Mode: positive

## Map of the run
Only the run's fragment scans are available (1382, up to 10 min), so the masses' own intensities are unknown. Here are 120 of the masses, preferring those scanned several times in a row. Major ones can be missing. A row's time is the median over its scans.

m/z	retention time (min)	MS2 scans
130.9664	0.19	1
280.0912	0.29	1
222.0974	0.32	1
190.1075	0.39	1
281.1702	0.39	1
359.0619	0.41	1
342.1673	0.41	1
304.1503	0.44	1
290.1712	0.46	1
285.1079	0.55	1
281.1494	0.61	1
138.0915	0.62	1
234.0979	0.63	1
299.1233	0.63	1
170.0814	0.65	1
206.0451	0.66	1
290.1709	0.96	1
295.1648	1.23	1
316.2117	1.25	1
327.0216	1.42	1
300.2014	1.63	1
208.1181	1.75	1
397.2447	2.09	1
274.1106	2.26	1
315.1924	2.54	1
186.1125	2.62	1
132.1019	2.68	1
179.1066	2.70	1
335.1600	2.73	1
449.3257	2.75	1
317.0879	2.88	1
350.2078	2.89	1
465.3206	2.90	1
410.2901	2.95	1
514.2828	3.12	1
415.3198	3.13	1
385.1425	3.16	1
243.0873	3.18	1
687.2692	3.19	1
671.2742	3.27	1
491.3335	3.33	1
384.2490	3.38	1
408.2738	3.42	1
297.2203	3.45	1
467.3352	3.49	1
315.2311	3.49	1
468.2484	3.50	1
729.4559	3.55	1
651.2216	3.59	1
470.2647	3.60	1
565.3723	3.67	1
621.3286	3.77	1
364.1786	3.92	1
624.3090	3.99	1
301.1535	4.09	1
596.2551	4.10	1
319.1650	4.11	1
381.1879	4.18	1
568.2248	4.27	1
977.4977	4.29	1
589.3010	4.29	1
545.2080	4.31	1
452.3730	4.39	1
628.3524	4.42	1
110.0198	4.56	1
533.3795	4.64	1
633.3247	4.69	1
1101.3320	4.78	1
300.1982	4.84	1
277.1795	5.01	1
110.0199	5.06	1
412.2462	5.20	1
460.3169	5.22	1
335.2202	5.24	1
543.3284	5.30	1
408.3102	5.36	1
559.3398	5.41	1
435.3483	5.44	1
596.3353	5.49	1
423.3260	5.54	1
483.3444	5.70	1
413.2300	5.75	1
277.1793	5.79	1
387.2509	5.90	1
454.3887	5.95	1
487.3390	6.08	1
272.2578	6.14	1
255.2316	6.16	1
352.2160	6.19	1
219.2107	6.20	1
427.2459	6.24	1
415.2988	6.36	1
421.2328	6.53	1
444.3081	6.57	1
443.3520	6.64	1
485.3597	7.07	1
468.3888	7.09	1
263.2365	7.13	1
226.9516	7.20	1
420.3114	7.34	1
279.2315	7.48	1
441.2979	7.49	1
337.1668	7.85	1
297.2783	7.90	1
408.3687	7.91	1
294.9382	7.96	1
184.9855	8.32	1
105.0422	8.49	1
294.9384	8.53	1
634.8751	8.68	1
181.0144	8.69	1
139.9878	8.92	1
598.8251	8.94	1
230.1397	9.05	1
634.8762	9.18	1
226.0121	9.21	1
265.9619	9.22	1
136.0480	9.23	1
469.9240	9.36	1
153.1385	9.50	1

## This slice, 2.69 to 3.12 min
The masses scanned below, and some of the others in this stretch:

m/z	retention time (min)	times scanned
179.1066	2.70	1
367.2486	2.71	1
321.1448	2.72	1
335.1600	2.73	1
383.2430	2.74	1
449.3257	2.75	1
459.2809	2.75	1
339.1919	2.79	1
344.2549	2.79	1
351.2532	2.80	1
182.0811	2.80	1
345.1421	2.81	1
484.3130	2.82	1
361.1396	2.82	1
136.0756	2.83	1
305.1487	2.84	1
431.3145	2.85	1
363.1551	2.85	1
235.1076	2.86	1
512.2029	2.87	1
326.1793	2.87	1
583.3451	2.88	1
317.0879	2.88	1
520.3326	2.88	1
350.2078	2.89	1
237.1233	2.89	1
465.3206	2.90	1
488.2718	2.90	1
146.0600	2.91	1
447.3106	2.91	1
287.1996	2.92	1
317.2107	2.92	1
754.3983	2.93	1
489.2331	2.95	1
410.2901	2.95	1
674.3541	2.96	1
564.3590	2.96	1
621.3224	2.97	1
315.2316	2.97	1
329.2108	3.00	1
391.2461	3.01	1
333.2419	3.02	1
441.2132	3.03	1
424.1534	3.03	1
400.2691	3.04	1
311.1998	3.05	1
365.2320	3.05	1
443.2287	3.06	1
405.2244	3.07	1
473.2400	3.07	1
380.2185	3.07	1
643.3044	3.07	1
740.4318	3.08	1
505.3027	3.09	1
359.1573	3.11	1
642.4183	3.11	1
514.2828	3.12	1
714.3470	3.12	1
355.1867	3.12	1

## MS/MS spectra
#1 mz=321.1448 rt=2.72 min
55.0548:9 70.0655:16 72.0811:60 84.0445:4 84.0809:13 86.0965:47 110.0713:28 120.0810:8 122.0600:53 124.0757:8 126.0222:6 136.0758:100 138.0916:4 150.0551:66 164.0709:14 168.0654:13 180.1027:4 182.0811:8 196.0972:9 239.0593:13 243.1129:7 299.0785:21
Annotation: Ion formula probably C16H21N2O5+.
Annotated peaks: 55.0548: C4H7+; 70.0655: C4H8N+; 72.0811: C4H10N+; 84.0809: C5H10N+; 86.0965: C5H12N+; 120.0810: C8H10N+; 122.0600: C7H8NO+; 124.0757: C7H10NO+; 136.0758: C8H10NO+; 150.0551: C8H8NO2+; 164.0709: C9H10NO2+; 168.0654: C8H10NO3+; 182.0811: C9H12NO3+; 196.0972: C10H14NO3+; 243.1129: C14H15N2O2+ (loss of C2H6O3)
Chance of each structure for C16H20N2O5 [M+H]+: 0.07 CC1=C(O)C(=CO)C(CO)=CN1Cc1cnc(C)c(O)c1CO; 0.04 Cc1ncc(Cc2nc(C)c(O)c(CO)c2CO)c(CO)c1O; 0.04 Cc1ncc(CO)c(Cc2nc(C)c(O)c(CO)c2CO)c1O; 0.03 CC1=C(O)C(=CO)C(CO)=CN1Cc1c(CO)cnc(C)c1O; 0.82 not listed

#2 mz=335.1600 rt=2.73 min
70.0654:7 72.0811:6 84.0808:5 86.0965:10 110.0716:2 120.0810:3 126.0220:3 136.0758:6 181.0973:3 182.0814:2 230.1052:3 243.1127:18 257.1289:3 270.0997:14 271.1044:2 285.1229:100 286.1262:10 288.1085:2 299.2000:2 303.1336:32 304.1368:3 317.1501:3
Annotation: Likely formula C17H22N2O5 ([M+H]+, ion C17H23N2O5+).
Annotated peaks: 70.0654: C4H8N+; 72.0811: C4H10N+; 84.0808: C5H10N+; 86.0965: C5H12N+; 136.0758: C8H10NO+; 243.1127: C14H15N2O2+ (loss of C3H8O3); 270.0997: C15H14N2O3+•; 285.1229: C16H17N2O3+; 303.1336: C16H19N2O4+ (loss of CH4O)

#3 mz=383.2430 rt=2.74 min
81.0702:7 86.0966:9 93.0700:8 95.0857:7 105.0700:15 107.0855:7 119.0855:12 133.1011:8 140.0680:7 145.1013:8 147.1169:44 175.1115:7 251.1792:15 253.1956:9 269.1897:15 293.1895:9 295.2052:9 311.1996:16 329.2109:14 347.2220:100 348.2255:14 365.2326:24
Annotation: Ion formula probably C21H35O6+.
Annotated peaks: 81.0702: C6H9+; 93.0700: C7H9+; 95.0857: C7H11+; 105.0700: C8H9+; 107.0855: C8H11+; 119.0855: C9H11+; 133.1011: C10H13+; 145.1013: C11H13+; 147.1169: C11H15+; 175.1115: C12H15O+; 251.1792: C19H23+; 253.1956: C19H25+; 269.1897: C19H25O+; 293.1895: C21H25O+; 311.1996: C21H27O2+; 329.2109: C21H29O3+ (loss of 3 H2O); 347.2220: C21H31O4+ (loss of 2 H2O); 365.2326: C21H33O5+ (loss of H2O)

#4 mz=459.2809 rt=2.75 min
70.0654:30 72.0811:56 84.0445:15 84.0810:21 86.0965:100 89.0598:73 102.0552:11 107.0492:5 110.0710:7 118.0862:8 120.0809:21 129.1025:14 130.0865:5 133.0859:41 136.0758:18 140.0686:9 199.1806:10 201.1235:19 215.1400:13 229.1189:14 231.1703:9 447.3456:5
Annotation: Likely formula C21H38N4O7 ([M+H]+, ion C21H39N4O7+).
Annotated peaks: 70.0654: C4H8N+; 72.0811: C4H10N+; 84.0445: C4H6NO+; 84.0810: C5H10N+; 86.0965: C5H12N+; 89.0598: C4H9O2+; 102.0552: C4H8NO2+; 107.0492: C7H7O+; 110.0710: C5H8N3+; 118.0862: C5H12NO2+; 120.0809: C8H10N+; 129.1025: C6H13N2O+; 130.0865: C6H12NO2+; 133.0859: C6H13O3+; 136.0758: C8H10NO+; 199.1806: C11H23N2O+; 201.1235: C9H17N2O3+; 215.1400: C10H19N2O3+; 229.1189: C10H17N2O4+; 231.1703: C11H23N2O3+

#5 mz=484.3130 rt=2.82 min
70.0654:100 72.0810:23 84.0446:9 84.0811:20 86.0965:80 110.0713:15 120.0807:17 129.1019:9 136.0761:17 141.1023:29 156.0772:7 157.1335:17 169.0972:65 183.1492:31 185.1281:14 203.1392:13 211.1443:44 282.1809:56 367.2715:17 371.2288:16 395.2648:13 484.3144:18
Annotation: Likely formula C23H41N5O6 ([M+H]+, ion C23H42N5O6+). Likely class: Polypeptides.
Annotated peaks: 70.0654: C4H8N+; 72.0810: C4H10N+; 84.0446: C4H6NO+; 84.0811: C5H10N+; 86.0965: C5H12N+; 110.0713: C5H8N3+; 120.0807: C8H10N+; 129.1019: C6H13N2O+; 136.0761: C8H10NO+; 141.1023: C7H13N2O+; 156.0772: C6H10N3O2+; 157.1335: C8H17N2O+; 169.0972: C8H13N2O2+; 183.1492: C10H19N2O+; 185.1281: C9H17N2O2+; 203.1392: C9H19N2O3+; 211.1443: C11H19N2O2+; 282.1809: C14H24N3O3+; 367.2715: C19H35N4O3+; 371.2288: C17H31N4O5+; 395.2648: C20H35N4O4+ (loss of C3H7NO2); 484.3144: C23H42N5O6+ precursor
Chance of each structure for C23H41N5O6 [M+H]+: 0.09 CCC(C)C(N)C(=O)N1CCCC1C(=O)NC(C)C(=O)NC(C(=O)NC(C)C(=O)O)C(C)CC (in silico); 0.03 CCC(C)C(NC(=O)C(C)NC(=O)C1CCCN1C(=O)C(N)CC(C)C)C(=O)NC(C)C(=O)O (in silico); 0.88 not listed

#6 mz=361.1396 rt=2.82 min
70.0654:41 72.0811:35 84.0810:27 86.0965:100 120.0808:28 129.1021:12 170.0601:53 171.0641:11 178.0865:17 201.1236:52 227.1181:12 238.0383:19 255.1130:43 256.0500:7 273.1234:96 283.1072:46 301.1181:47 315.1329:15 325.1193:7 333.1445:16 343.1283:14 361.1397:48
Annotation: Ion formula probably C18H21N2O6+.
Annotated peaks: 70.0654: C4H8N+; 72.0811: C4H10N+; 84.0810: C5H10N+; 86.0965: C5H12N+; 120.0808: C8H10N+; 129.1021: C6H13N2O+; 170.0601: C11H8NO+; 178.0865: C10H12NO2+; 227.1181: C14H15N2O+; 255.1130: C15H15N2O2+; 273.1234: C15H17N2O3+ (loss of C3H4O3); 283.1072: C16H15N2O3+ (loss of C2H6O3); 301.1181: C16H17N2O4+ (loss of C2H4O2); 315.1329: C17H19N2O4+ (loss of CH2O2); 325.1193: C18H17N2O4+ (loss of 2 H2O); 333.1445: C17H21N2O5+ (loss of CO); 343.1283: C18H19N2O5+ (loss of H2O); 361.1397: C18H21N2O6+ precursor

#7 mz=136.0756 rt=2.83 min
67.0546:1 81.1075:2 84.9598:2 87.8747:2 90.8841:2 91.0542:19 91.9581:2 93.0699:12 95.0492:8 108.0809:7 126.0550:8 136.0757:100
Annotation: Ion formula C8H10NO+; adduct and structure open.
Annotated peaks: 67.0546: C5H7+ (loss of C3H3NO); 91.0542: C7H7+ (loss of CH3NO); 93.0699: C7H9+ (loss of HNCO); 95.0492: C6H7O+ (loss of C2H3N); 108.0809: C7H10N+ (loss of CO); 136.0757: C8H10NO+ precursor

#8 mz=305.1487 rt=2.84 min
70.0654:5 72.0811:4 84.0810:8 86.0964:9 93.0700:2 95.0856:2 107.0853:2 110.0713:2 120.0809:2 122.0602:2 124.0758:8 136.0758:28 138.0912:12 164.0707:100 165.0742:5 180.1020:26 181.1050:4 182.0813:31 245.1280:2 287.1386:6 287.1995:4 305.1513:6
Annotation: Ion formula C16H21N2O4+; adduct and structure open.
Annotated peaks: 70.0654: C4H8N+; 84.0810: C5H10N+; 86.0964: C5H12N+; 124.0758: C7H10NO+; 136.0758: C8H10NO+; 138.0912: C8H12NO+; 164.0707: C9H10NO2+; 180.1020: C10H14NO2+; 182.0813: C9H12NO3+; 287.1386: C16H19N2O3+ (loss of H2O); 305.1513: C16H21N2O4+ precursor

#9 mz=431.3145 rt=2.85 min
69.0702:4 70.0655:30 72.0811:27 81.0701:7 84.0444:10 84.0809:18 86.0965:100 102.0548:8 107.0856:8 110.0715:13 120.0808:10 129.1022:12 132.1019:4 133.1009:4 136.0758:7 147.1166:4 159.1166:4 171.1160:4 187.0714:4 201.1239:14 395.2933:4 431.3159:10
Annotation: By mass alone: 136.0758 C8H10NO+, 120.0808 C8H10N+, 107.0856 C8H11+, 102.0548 C4H8NO2+, 86.0965 C5H12N+, 84.0809 C5H10N+, 84.0444 C4H6NO+, 81.0701 C6H9+, 72.0811 C4H10N+, 70.0655 C4H8N+. Often a marker: 86.0965 (leucine or isoleucine immonium), 84.0809 (lysine or pipecolate immonium), 70.0655 (proline immonium); isomers are possible. No formula scored well. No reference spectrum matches.

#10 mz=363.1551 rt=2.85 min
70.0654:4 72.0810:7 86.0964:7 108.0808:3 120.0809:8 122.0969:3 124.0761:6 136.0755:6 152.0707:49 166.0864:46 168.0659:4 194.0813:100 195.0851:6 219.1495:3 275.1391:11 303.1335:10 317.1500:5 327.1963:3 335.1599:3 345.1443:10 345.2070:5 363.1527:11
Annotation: Ion formula probably C18H23N2O6+.
Annotated peaks: 70.0654: C4H8N+; 72.0810: C4H10N+; 86.0964: C5H12N+; 120.0809: C8H10N+; 124.0761: C7H10NO+; 136.0755: C8H10NO+; 152.0707: C8H10NO2+; 166.0864: C9H12NO2+; 168.0659: C8H10NO3+; 194.0813: C10H12NO3+; 275.1391: C15H19N2O3+ (loss of C3H4O3); 303.1335: C16H19N2O4+ (loss of C2H4O2); 317.1500: C17H21N2O4+ (loss of CH2O2); 345.1443: C18H21N2O5+ (loss of H2O); 363.1527: C18H23N2O6+ precursor

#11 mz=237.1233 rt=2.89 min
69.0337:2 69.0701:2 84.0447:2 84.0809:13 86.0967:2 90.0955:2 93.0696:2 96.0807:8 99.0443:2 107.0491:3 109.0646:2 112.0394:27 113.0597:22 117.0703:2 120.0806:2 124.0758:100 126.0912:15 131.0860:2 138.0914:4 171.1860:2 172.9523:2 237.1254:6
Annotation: Ion formula C12H17N2O3+; adduct and structure open.
Annotated peaks: 84.0809: C5H10N+; 96.0807: C6H10N+; 112.0394: C5H6NO2+; 113.0597: C6H9O2+; 124.0758: C7H10NO+; 126.0912: C7H12NO+; 237.1254: C12H17N2O3+ precursor

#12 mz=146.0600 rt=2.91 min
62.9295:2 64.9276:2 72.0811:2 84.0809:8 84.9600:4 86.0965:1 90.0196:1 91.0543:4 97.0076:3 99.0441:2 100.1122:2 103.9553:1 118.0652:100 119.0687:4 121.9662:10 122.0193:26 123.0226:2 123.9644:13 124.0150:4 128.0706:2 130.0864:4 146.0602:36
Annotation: Ion formula C9H8NO+; adduct and structure open. Likely class: Indoles and derivatives.
Annotated peaks: 118.0652: C8H8N+ (loss of CO); 146.0602: C9H8NO+ precursor

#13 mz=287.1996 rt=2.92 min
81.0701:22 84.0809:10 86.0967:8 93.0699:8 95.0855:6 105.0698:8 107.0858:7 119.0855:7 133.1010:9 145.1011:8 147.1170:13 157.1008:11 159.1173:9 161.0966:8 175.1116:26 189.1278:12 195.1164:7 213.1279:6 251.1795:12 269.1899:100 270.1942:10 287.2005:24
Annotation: Likely formula C19H26O2 ([M+H]+, ion C19H27O2+).
Annotated peaks: 81.0701: C6H9+; 93.0699: C7H9+; 95.0855: C7H11+; 105.0698: C8H9+; 107.0858: C8H11+; 119.0855: C9H11+; 133.1010: C10H13+; 145.1011: C11H13+; 147.1170: C11H15+; 157.1008: C12H13+; 159.1173: C12H15+; 161.0966: C11H13O+; 175.1116: C12H15O+; 189.1278: C13H17O+ (loss of C6H10O); 213.1279: C15H17O+ (loss of C4H10O); 251.1795: C19H23+ (loss of 2 H2O); 269.1899: C19H25O+ (loss of H2O); 287.2005: C19H27O2+ precursor
Chance of each structure for C19H26O2 [M+H]+: 0.09 CC12CCC3C(CC=C4CC(O)CCC43C)C1=CCC2=O; 0.03 CC12CC(=O)C3C(CCC4CC=CCC43C)C1CCC2=O; 0.88 not listed

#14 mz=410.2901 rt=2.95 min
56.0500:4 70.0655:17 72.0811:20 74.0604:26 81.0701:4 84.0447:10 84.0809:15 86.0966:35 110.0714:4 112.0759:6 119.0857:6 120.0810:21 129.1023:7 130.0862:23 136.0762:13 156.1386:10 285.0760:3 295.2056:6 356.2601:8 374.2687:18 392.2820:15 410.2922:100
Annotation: Ion formula probably C23H40NO5+.
Annotated peaks: 56.0500: C3H6N+; 70.0655: C4H8N+; 72.0811: C4H10N+; 74.0604: C3H8NO+; 81.0701: C6H9+; 84.0447: C4H6NO+; 84.0809: C5H10N+; 86.0966: C5H12N+; 112.0759: C6H10NO+; 119.0857: C9H11+; 120.0810: C8H10N+; 130.0862: C6H12NO2+; 136.0762: C8H10NO+; 156.1386: C9H18NO+; 295.2056: C21H27O+; 356.2601: C23H34NO2+ (loss of 3 H2O); 374.2687: C23H36NO3+ (loss of 2 H2O); 410.2922: C23H40NO5+ precursor

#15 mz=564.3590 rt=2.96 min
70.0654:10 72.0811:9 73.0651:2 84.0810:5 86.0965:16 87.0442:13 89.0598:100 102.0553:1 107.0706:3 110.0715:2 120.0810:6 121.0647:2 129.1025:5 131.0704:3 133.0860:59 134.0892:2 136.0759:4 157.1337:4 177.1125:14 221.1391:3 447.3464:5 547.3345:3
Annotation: Ion formula C24H54NO13+; adduct and structure open. Likely class: Organooxygen compounds.
Annotated peaks: 87.0442: C4H7O2+; 89.0598: C4H9O2+; 133.0860: C6H13O3+; 177.1125: C8H17O4+

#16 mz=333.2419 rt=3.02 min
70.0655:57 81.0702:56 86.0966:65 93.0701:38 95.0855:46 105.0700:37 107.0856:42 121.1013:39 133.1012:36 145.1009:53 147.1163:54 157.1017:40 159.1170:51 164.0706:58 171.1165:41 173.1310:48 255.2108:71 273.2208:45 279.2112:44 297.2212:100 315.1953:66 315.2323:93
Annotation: Neutral losses: H2O to 315.2323, 2 H2O to 297.2212, 3 H2O to 279.2112, C2H4O2 to 273.2208. By mass alone: 171.1165 C13H15+, 159.1170 C12H15+, 157.1017 C12H13+, 147.1163 C11H15+, 145.1009 C11H13+, 133.1012 C10H13+, 121.1013 C9H13+, 107.0856 C8H11+, 105.0700 C8H9+, 95.0855 C7H11+, 93.0701 C7H9+, 86.0966 C5H12N+, 81.0702 C6H9+, 70.0655 C4H8N+. Often a marker: 86.0966 (leucine or isoleucine immonium), 70.0655 (proline immonium); isomers are possible. No formula scored well. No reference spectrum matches.

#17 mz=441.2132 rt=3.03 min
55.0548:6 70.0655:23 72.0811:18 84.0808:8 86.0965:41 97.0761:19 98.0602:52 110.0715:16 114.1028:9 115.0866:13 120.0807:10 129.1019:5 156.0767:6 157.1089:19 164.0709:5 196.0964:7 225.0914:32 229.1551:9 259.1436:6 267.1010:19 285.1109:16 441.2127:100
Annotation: Likely formula C23H28N4O5 ([M+H]+, ion C23H29N4O5+).
Annotated peaks: 55.0548: C4H7+; 70.0655: C4H8N+; 72.0811: C4H10N+; 84.0808: C5H10N+; 86.0965: C5H12N+; 97.0761: C5H9N2+; 98.0602: C5H8NO+; 110.0715: C5H8N3+; 114.1028: C5H12N3+; 115.0866: C5H11N2O+; 120.0807: C8H10N+; 129.1019: C6H13N2O+; 156.0767: C6H10N3O2+; 157.1089: C6H13N4O+; 164.0709: C9H10NO2+; 196.0964: C10H14NO3+; 225.0914: C15H13O2+; 229.1551: C11H21N2O3+; 259.1436: C15H19N2O2+; 267.1010: C17H15O3+; 441.2127: C23H29N4O5+ precursor
Chance of each structure for C23H28N4O5 [M+H]+: 0.13 N=C(N)NCCCCNC(=O)C1c2cc(CCC(=O)O)ccc2OC1c1ccc(O)cc1 (in silico); 0.03 N=C(N)NCCCCNC(=O)C1C(c2ccc(O)cc2)C(C(=O)O)C1c1ccc(O)cc1 (in silico); 0.84 not listed

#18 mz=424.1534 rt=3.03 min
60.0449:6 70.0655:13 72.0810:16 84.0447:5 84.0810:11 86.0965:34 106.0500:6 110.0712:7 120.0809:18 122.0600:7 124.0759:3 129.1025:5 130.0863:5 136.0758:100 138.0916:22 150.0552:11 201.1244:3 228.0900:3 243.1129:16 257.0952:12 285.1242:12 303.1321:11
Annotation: By mass alone: 138.0916 C8H12NO+, 136.0758 C8H10NO+, 130.0863 C6H12NO2+, 129.1025 C6H13N2O+, 120.0809 C8H10N+, 110.0712 C5H8N3+, 106.0500 C3H8NO3+, 86.0965 C5H12N+, 84.0810 C5H10N+, 84.0447 C4H6NO+, 72.0810 C4H10N+, 70.0655 C4H8N+, 60.0449 C2H6NO+. Often a marker: 136.0758 (tyrosine immonium), 120.0809 (phenylalanine immonium), 86.0965 (leucine or isoleucine immonium); isomers are possible. Tentative formulas, best first: C19H26N3O6S+, score 0.45. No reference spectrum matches.

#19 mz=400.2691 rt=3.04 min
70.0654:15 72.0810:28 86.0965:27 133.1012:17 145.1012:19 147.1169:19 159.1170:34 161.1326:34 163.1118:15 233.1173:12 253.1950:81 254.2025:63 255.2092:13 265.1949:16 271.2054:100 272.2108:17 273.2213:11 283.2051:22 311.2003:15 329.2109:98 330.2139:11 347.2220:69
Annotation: Ion formula probably C21H38NO6+.
Annotated peaks: 133.1012: C10H13+; 145.1012: C11H13+; 147.1169: C11H15+; 159.1170: C12H15+; 161.1326: C12H17+; 163.1118: C11H15O+; 253.1950: C19H25+; 254.2025: C19H26+•; 265.1949: C20H25+; 271.2054: C19H27O+; 273.2213: C19H29O+; 283.2051: C20H27O+; 311.2003: C21H27O2+; 329.2109: C21H29O3+; 347.2220: C21H31O4+ (loss of 2 H2O + NH3)

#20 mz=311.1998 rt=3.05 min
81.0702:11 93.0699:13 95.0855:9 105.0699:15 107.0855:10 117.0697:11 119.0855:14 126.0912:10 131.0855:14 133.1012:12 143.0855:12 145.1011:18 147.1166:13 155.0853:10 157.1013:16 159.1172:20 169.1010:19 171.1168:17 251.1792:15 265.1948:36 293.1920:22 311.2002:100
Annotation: Neutral losses: CH2O2 to 265.1948, C2H4O2 to 251.1792. By mass alone: 171.1168 C13H15+, 169.1010 C13H13+, 159.1172 C12H15+, 157.1013 C12H13+, 155.0853 C12H11+, 147.1166 C11H15+, 145.1011 C11H13+, 143.0855 C11H11+, 133.1012 C10H13+, 131.0855 C10H11+, 119.0855 C9H11+, 117.0697 C9H9+, 107.0855 C8H11+, 105.0699 C8H9+, 95.0855 C7H11+, 93.0699 C7H9+, 81.0702 C6H9+. No formula scored well. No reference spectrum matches.

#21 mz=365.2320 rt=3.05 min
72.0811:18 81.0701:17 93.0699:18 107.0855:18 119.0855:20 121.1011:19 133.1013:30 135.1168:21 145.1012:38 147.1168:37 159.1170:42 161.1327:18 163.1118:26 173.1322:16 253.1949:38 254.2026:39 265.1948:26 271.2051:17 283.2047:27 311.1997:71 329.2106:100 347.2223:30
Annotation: Neutral losses: H2O to 347.2223, 2 H2O to 329.2106, 3 H2O to 311.1997. By mass alone: 173.1322 C13H17+, 161.1327 C12H17+, 159.1170 C12H15+, 147.1168 C11H15+, 145.1012 C11H13+, 135.1168 C10H15+, 133.1013 C10H13+, 121.1011 C9H13+, 119.0855 C9H11+, 107.0855 C8H11+, 93.0699 C7H9+, 81.0701 C6H9+, 72.0811 C4H10N+. No formula scored well. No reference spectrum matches.

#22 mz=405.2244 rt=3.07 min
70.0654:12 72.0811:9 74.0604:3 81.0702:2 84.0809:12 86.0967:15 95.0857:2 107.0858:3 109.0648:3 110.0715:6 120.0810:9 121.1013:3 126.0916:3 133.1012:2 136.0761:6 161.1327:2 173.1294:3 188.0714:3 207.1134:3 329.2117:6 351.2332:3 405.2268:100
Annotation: By mass alone: 161.1327 C12H17+, 136.0761 C8H10NO+, 133.1012 C10H13+, 126.0916 C7H12NO+, 121.1013 C9H13+, 120.0810 C8H10N+, 107.0858 C8H11+, 95.0857 C7H11+, 86.0967 C5H12N+, 84.0809 C5H10N+, 81.0702 C6H9+, 74.0604 C3H8NO+, 72.0811 C4H10N+, 70.0654 C4H8N+. Often a marker: 136.0761 (tyrosine immonium), 120.0810 (phenylalanine immonium), 86.0967 (leucine or isoleucine immonium); isomers are possible. No formula scored well. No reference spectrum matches.

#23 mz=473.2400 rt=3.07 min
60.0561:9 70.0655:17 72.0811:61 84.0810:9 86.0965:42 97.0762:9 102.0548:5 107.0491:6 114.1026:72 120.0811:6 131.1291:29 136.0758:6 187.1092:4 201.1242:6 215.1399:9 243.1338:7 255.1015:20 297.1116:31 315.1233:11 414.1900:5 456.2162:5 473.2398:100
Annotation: Likely formula C24H32N4O6 ([M+H]+, ion C24H33N4O6+). This scan alone may not settle the call.
Annotated peaks: 70.0655: C4H8N+; 72.0811: C4H10N+; 84.0810: C5H10N+; 86.0965: C5H12N+; 97.0762: C5H9N2+; 102.0548: C4H8NO2+; 107.0491: C7H7O+; 114.1026: C5H12N3+; 120.0811: C8H10N+; 131.1291: C5H15N4+; 136.0758: C8H10NO+; 201.1242: C9H17N2O3+; 215.1399: C10H19N2O3+; 243.1338: C11H19N2O4+; 255.1015: C16H15O3+; 297.1116: C18H17O4+; 315.1233: C18H19O5+; 473.2398: C24H33N4O6+ precursor

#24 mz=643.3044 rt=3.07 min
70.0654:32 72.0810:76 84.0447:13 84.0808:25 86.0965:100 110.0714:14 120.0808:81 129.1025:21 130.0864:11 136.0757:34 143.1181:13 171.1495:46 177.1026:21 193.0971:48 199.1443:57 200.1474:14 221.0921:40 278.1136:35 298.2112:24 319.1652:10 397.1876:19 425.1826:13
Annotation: Likely formula C31H42N6O9 ([M+H]+, ion C31H43N6O9+). This scan alone may not settle the call.
Annotated peaks: 70.0654: C4H8N+; 72.0810: C4H10N+; 84.0447: C4H6NO+; 84.0808: C5H10N+; 86.0965: C5H12N+; 110.0714: C5H8N3+; 120.0808: C8H10N+; 129.1025: C6H13N2O+; 130.0864: C6H12NO2+; 136.0757: C8H10NO+; 143.1181: C7H15N2O+; 171.1495: C9H19N2O+; 177.1026: C10H13N2O+; 193.0971: C10H13N2O2+; 199.1443: C10H19N2O2+; 221.0921: C11H13N2O3+; 278.1136: C13H16N3O4+

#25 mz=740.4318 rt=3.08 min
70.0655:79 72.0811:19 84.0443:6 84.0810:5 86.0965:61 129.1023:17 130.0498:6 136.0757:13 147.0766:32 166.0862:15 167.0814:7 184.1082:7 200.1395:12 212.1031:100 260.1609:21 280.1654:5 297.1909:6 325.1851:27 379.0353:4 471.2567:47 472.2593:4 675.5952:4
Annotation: By mass alone: 147.0766 C5H11N2O3+, 130.0498 C5H8NO3+, 86.0965 C5H12N+, 84.0443 C4H6NO+, 72.0811 C4H10N+, 70.0655 C4H8N+. Often a marker: 86.0965 (leucine or isoleucine immonium), 70.0655 (proline immonium); isomers are possible. No formula scored well. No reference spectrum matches.

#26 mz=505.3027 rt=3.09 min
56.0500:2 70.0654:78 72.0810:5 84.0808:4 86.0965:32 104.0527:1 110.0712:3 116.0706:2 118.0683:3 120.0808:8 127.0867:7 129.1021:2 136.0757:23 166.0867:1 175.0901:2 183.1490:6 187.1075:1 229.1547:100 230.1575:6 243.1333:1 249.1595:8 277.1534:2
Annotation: Tentatively CCC(C)C(NC(=O)C1CCCN1C(=O)C(NC(=O)C(N)Cc1ccc(O)cc1)C(C)CC)C(=O)O or a related isomer (C26H40N4O6, [M+H]+).
Annotated peaks: 70.0654: C4H8N+; 72.0810: C4H10N+; 84.0808: C5H10N+; 86.0965: C5H12N+; 120.0808: C8H10N+; 127.0867: C6H11N2O+; 136.0757: C8H10NO+; 183.1490: C10H19N2O+; 229.1547: C11H21N2O3+; 249.1595: C14H21N2O2+

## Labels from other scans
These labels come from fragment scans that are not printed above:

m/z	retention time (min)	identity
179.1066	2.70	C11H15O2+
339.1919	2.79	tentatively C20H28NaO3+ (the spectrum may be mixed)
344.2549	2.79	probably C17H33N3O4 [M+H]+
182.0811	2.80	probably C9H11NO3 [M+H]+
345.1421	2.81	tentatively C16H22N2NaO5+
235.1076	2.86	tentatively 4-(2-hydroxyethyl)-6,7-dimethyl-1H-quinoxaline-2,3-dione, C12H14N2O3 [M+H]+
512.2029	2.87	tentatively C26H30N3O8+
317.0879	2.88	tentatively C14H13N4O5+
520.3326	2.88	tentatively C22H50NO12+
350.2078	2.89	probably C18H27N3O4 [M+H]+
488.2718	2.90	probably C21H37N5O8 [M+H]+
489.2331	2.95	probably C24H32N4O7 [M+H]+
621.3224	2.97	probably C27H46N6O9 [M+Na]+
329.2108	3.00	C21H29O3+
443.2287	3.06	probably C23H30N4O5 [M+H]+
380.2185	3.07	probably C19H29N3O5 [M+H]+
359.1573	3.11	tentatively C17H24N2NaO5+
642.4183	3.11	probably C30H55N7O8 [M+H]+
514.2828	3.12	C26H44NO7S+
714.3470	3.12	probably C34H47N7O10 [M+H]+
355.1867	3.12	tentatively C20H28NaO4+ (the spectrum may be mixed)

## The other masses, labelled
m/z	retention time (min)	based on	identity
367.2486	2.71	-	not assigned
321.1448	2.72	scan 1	tentatively C16H21N2O5+
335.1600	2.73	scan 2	probably C17H22N2O5 [M+H]+
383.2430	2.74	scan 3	tentatively C21H35O6+
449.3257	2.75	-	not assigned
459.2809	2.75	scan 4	probably C21H38N4O7 [M+H]+
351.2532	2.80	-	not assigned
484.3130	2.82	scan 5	probably C23H41N5O6 [M+H]+
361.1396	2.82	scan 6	tentatively C18H21N2O6+
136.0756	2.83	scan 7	C8H10NO+
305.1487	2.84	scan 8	C16H21N2O4+
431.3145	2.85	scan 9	not assigned
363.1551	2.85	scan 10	tentatively C18H23N2O6+
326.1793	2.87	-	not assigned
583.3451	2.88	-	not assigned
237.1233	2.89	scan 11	C12H17N2O3+
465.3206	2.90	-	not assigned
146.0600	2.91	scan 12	C9H8NO+
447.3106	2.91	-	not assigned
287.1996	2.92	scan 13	probably C19H26O2 [M+H]+
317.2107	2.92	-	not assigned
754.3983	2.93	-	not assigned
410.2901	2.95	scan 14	tentatively C23H40NO5+
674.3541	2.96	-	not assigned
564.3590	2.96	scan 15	C24H54NO13+
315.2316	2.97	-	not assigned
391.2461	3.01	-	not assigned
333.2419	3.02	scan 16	not assigned
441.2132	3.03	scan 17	probably C23H28N4O5 [M+H]+
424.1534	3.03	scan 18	not assigned
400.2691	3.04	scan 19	tentatively C21H38NO6+
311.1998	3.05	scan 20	not assigned
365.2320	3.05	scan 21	not assigned
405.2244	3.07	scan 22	not assigned
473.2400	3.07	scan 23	probably C24H32N4O6 [M+H]+
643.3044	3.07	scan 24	probably C31H42N6O9 [M+H]+
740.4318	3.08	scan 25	not assigned
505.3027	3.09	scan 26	tentatively CCC(C)C(NC(=O)C1CCCN1C(=O)C(NC(=O)C(N)Cc1ccc(O)cc1)C(C)CC)C(=O)O or an isomer, C26H40N4O6 [M+H]+